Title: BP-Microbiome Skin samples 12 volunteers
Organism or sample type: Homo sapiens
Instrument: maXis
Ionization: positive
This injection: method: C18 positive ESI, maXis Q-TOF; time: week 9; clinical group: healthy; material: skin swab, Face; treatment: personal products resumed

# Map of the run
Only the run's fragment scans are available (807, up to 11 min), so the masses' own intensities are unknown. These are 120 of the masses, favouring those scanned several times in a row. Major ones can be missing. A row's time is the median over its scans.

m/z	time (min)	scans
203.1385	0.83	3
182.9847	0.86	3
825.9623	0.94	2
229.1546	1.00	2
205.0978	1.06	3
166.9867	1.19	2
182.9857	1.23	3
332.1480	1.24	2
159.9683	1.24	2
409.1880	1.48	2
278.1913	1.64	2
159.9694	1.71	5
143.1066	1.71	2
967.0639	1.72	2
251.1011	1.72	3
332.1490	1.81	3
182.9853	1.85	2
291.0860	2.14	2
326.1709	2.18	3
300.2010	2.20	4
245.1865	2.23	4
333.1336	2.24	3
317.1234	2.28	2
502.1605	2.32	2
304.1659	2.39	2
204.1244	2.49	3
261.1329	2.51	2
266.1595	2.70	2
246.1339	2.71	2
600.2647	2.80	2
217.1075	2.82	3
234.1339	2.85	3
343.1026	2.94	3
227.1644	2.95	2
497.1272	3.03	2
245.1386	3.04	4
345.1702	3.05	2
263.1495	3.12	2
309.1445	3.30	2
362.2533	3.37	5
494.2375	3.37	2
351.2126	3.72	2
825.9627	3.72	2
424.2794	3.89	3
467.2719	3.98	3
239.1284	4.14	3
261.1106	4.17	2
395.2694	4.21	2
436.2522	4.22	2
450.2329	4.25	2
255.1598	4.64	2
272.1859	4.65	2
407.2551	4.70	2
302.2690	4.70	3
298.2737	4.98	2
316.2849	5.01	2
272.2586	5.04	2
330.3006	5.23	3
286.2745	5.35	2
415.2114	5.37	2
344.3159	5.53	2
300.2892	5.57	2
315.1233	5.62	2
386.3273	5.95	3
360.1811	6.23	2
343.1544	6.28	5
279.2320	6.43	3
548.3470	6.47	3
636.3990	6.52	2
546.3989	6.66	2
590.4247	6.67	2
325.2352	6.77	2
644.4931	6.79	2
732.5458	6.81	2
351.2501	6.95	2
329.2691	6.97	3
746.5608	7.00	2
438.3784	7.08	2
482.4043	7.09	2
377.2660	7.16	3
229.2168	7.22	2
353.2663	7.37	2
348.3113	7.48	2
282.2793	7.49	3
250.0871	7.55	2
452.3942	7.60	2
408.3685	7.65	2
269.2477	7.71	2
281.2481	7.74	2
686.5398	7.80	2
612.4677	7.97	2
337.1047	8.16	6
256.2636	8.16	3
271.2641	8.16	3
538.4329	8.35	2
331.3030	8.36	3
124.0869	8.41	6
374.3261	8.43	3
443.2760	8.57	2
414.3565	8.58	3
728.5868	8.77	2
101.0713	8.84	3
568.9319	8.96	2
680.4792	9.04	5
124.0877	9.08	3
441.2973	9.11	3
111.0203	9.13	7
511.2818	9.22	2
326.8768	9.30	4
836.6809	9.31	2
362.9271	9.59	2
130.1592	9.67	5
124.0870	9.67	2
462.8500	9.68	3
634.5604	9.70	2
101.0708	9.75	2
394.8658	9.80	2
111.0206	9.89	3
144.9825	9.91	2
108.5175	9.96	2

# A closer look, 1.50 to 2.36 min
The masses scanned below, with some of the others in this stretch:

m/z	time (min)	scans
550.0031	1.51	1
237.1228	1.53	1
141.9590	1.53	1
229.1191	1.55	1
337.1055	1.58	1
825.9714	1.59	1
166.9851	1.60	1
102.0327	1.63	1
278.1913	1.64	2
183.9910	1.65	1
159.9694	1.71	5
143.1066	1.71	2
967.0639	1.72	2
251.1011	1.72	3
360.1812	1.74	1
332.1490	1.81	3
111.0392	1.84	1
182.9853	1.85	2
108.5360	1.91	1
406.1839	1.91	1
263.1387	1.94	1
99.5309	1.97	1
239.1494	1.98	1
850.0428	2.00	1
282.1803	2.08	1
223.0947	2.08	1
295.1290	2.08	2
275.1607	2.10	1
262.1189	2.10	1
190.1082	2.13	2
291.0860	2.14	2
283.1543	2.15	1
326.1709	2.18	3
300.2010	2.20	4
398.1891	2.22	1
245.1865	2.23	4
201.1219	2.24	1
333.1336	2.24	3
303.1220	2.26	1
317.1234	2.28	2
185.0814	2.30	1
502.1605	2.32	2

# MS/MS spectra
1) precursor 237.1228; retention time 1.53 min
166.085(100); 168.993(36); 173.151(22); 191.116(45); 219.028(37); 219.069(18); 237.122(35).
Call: Likely Ala-phe, CC(N)C(=O)NC(Cc1ccccc1)C(=O)O or a close isomer (C12H16N2O3, [M+H]+).

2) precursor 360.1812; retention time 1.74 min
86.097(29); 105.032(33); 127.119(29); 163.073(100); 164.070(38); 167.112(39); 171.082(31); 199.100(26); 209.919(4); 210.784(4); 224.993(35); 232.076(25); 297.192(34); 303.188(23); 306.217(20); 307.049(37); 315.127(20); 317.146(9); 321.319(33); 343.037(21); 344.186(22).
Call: Best ion formula, uncertain: C20H26NO5+. A better scan would help confirm this. Much of the strong signal is not assigned to this ion.

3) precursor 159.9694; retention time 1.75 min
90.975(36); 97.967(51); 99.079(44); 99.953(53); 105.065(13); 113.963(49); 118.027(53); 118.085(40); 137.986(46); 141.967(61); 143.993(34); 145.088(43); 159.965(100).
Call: Precursor loses CH2O2 to 113.963. No confident formula. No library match.

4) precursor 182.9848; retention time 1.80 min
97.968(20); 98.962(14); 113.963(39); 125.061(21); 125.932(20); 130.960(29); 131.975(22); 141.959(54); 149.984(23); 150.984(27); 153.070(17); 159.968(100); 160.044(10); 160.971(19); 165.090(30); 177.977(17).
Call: Reads as inorganic or metal-containing ion. Confidence 0.80.

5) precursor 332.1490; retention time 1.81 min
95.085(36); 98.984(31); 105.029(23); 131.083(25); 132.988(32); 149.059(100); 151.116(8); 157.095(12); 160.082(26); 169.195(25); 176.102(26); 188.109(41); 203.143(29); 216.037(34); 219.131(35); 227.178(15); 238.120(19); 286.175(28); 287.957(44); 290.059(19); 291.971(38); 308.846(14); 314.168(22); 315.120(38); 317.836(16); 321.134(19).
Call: Best ion formula, uncertain: C18H22NO5+. Much of the strong signal is not assigned to this ion.

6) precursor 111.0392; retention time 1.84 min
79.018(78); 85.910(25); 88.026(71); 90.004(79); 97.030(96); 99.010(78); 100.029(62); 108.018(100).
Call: No confident formula. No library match.

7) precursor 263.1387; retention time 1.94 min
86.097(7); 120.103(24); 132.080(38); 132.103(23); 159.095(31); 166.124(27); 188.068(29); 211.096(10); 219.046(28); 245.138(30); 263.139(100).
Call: Fragments with one fitting formula: 166.124 C10H16NO+, 120.103 C5H14NO2+, 86.097 C5H12N+. Commonly read as 86.097 (leucine or isoleucine immonium), though other structures fit. No confident formula. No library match.

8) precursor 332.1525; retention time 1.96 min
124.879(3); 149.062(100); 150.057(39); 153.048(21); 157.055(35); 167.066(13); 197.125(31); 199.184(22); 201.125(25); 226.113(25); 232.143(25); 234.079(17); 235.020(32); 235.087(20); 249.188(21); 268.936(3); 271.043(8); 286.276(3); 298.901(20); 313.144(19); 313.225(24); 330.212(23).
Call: Best ion formula, uncertain: C18H22NO5+. A better scan would help confirm this. Much of the strong signal is not assigned to this ion.

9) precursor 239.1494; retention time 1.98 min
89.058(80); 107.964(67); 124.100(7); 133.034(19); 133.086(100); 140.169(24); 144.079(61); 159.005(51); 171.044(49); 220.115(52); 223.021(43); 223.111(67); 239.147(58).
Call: Composition C10H23O6+; not identified further. A better scan would help confirm this.

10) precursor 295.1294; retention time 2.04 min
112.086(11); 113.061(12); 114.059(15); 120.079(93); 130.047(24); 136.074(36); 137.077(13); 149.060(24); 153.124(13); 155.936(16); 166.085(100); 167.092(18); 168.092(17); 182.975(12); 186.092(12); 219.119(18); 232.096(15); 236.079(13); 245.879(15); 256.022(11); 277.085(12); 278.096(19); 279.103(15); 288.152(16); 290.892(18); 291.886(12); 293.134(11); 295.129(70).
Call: [M+H]+ of C14H18N2O5; best candidate, uncertain: Glutamylphenylalanine, NC(CCC(=O)NC(Cc1ccccc1)C(=O)O)C(=O)O. Confidence 0.62. Class: Carboxylic acids and derivatives.
Peak formulas, by exact mass: 295.129 = C14H19N2O5+ (precursor) | 232.096 = C13H14NO3+ | 186.092 = C12H12NO+ | 167.092 = C6H15O5+ | 166.085 = C9H12NO2+ | 149.060 = C9H9O2+ | 120.079 = C8H10N+ | 113.061 = C6H9O2+
Chance of each structure for C14H18N2O5 [M+H]+: Glutamylphenylalanine, NC(CCC(=O)NC(Cc1ccccc1)C(=O)O)C(=O)O, p=0.62 | something else, p=0.38

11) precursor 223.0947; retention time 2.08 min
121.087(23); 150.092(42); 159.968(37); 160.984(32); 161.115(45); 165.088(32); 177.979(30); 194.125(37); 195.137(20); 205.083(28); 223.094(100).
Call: Best ion formula, uncertain: C10H16NaO4+. Another ion of the same compound would help confirm this.

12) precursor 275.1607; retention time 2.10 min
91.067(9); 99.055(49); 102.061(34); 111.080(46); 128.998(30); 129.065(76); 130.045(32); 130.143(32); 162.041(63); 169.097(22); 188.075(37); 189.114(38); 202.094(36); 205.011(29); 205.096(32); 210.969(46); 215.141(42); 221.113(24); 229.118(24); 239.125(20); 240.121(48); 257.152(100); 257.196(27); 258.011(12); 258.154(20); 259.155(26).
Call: Best ion formula, uncertain: C12H23N2O5+. A better scan would help confirm this.

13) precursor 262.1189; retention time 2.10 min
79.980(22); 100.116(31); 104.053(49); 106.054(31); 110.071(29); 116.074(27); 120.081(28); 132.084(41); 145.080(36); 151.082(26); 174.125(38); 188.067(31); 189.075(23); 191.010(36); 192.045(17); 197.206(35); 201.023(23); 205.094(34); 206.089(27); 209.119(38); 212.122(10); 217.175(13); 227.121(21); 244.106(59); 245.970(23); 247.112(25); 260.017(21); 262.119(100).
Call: Best ion formula, uncertain: C13H16N3O3+. Much of the strong signal is not assigned to this ion.

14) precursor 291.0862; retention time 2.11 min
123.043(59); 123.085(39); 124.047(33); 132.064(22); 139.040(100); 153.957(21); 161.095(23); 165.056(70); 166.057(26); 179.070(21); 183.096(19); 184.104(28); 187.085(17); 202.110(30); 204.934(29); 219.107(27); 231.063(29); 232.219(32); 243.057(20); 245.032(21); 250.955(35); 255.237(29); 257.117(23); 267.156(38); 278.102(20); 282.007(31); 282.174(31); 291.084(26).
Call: Ion C15H15O6+, likely [M+H]+ of C15H14O6; structure open. Much of the strong signal is not assigned to this ion.

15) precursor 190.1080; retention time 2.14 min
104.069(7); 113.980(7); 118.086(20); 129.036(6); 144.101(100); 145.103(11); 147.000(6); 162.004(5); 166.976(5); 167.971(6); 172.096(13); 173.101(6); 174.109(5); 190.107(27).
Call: Composition C8H16NO4+; not identified further. Confidence 0.98. Class: Carboxylic acids and derivatives. A better scan would help confirm this.
Peak formulas, by exact mass: 190.107 = C8H16NO4+ (precursor) | 172.096 = C8H14NO3+ | 144.101 = C7H14NO2+ | 118.086 = C5H12NO2+ | 104.069 = C4H10NO2+

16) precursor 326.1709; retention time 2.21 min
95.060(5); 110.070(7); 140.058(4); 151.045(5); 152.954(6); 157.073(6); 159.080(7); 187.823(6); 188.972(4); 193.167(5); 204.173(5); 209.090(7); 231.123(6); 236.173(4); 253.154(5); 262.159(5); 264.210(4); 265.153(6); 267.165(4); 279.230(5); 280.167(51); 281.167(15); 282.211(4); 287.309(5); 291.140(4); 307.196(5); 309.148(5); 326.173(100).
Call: Ion C15H24N3O5+, likely [M+H]+ of C15H23N3O5; structure open. Confidence 0.76. Class: Carboxylic acids and derivatives. A better scan would help confirm this.
Peak formulas, by exact mass: 326.173 = C15H24N3O5+ (precursor) | 280.167 = C14H22N3O3+ | 265.153 = C14H21N2O3+ | 253.154 = C13H21N2O3+ | 231.123 = C11H19O5+ | 209.090 = C10H13N2O3+ | 159.080 = C11H11O+ | 110.070 = C5H8N3+ | 95.060 = C5H7N2+
Chance of each structure for C15H23N3O5 [M+H]+: O=C(O)CCCCCCCC(=O)NC(Cc1cnc[nH]1)C(=O)O (in silico), p=0.14 | something else, p=0.86

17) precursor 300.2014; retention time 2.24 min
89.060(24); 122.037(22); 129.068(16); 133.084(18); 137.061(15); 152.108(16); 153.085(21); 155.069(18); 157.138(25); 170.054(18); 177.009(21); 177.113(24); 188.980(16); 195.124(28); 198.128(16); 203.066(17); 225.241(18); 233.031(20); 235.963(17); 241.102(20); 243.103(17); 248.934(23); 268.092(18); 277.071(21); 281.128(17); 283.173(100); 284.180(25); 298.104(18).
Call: Composition C12H30NO7+; not identified further. A better scan would help confirm this. Much of the strong signal is not assigned to this ion.

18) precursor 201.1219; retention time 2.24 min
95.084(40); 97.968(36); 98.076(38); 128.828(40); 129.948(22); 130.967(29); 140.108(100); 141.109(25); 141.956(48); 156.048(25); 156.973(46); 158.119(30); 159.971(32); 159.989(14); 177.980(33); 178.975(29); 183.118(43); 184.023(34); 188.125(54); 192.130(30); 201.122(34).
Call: Composition C9H17N2O3+; not identified further. A better scan would help confirm this. Much of the strong signal is not assigned to this ion.

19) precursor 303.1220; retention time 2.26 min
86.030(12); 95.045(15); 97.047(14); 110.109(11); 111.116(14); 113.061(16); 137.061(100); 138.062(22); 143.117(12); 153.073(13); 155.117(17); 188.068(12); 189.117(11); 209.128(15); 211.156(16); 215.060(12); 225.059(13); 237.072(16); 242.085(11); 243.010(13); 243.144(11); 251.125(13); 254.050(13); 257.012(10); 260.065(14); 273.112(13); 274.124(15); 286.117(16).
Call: Best ion formula, uncertain: C17H19O5+. A better scan would help confirm this. Much of the strong signal is not assigned to this ion.

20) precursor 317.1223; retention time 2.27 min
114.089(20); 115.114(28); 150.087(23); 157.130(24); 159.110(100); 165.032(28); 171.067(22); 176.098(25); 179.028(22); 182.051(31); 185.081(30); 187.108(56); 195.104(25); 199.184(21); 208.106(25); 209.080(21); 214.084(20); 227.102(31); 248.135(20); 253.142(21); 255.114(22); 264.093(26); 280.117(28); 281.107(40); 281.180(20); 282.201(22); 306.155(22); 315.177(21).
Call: Precursor loses C5H8O4 to 185.081. No confident formula. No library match.

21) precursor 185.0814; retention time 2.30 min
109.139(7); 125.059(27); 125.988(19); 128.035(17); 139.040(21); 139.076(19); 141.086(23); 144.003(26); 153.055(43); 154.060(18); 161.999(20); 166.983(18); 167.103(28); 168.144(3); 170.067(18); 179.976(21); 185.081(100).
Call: Best ion formula, uncertain: C9H13O4+.

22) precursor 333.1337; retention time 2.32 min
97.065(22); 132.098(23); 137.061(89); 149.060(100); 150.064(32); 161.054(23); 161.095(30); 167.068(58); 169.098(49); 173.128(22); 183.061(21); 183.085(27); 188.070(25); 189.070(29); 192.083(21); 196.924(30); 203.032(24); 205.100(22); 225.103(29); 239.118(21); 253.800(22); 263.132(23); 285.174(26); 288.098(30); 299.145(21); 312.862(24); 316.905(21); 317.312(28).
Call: Best ion formula, uncertain: C18H21O6+. Much of the strong signal is not assigned to this ion.

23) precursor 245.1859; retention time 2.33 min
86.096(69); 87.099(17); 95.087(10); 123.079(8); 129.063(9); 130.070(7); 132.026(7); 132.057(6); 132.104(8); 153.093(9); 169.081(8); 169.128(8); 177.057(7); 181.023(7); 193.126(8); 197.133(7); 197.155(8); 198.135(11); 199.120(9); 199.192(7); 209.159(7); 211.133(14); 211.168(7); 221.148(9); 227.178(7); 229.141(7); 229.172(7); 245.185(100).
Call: Best ion formula, uncertain: C12H25N2O3+.

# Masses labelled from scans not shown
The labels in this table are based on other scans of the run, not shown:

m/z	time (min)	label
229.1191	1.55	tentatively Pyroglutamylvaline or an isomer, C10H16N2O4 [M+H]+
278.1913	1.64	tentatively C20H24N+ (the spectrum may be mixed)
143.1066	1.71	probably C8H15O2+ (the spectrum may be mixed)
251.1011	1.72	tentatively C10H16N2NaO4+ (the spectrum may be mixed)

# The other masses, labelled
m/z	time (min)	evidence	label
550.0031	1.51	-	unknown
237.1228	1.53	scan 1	likely Ala-phe or an isomer, C12H16N2O3 [M+H]+
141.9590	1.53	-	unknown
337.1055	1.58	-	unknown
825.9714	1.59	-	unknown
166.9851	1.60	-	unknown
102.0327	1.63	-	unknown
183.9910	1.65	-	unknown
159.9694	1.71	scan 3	unknown
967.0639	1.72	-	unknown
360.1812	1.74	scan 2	tentatively C20H26NO5+ (the spectrum may be mixed)
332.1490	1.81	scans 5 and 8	tentatively C18H22NO5+ (the spectrum may be mixed)
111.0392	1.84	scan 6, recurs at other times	unknown (perhaps background, or a peak's tail)
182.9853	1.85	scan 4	probably an inorganic or metal-containing ion
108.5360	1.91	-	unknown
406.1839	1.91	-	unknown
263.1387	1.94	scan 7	unknown
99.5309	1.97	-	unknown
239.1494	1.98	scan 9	probably C10H23O6+
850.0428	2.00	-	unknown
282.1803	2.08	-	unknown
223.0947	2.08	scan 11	tentatively C10H16NaO4+
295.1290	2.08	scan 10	tentatively Glutamylphenylalanine, C14H18N2O5 [M+H]+
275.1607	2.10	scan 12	tentatively C12H23N2O5+
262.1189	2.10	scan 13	tentatively C13H16N3O3+ (the spectrum may be mixed)
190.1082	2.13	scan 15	probably C8H16NO4+
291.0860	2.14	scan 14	probably C15H14O6 [M+H]+ (the spectrum may be mixed)
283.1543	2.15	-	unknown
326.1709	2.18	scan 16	probably C15H23N3O5 [M+H]+
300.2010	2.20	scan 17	probably C12H30NO7+ (the spectrum may be mixed)
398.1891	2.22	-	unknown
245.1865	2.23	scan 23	tentatively C12H25N2O3+
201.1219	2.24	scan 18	probably C9H17N2O3+ (the spectrum may be mixed)
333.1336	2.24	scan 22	tentatively C18H21O6+ (the spectrum may be mixed)
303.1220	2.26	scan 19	tentatively C17H19O5+ (the spectrum may be mixed)
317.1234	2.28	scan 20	unknown
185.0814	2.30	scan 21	tentatively C9H13O4+
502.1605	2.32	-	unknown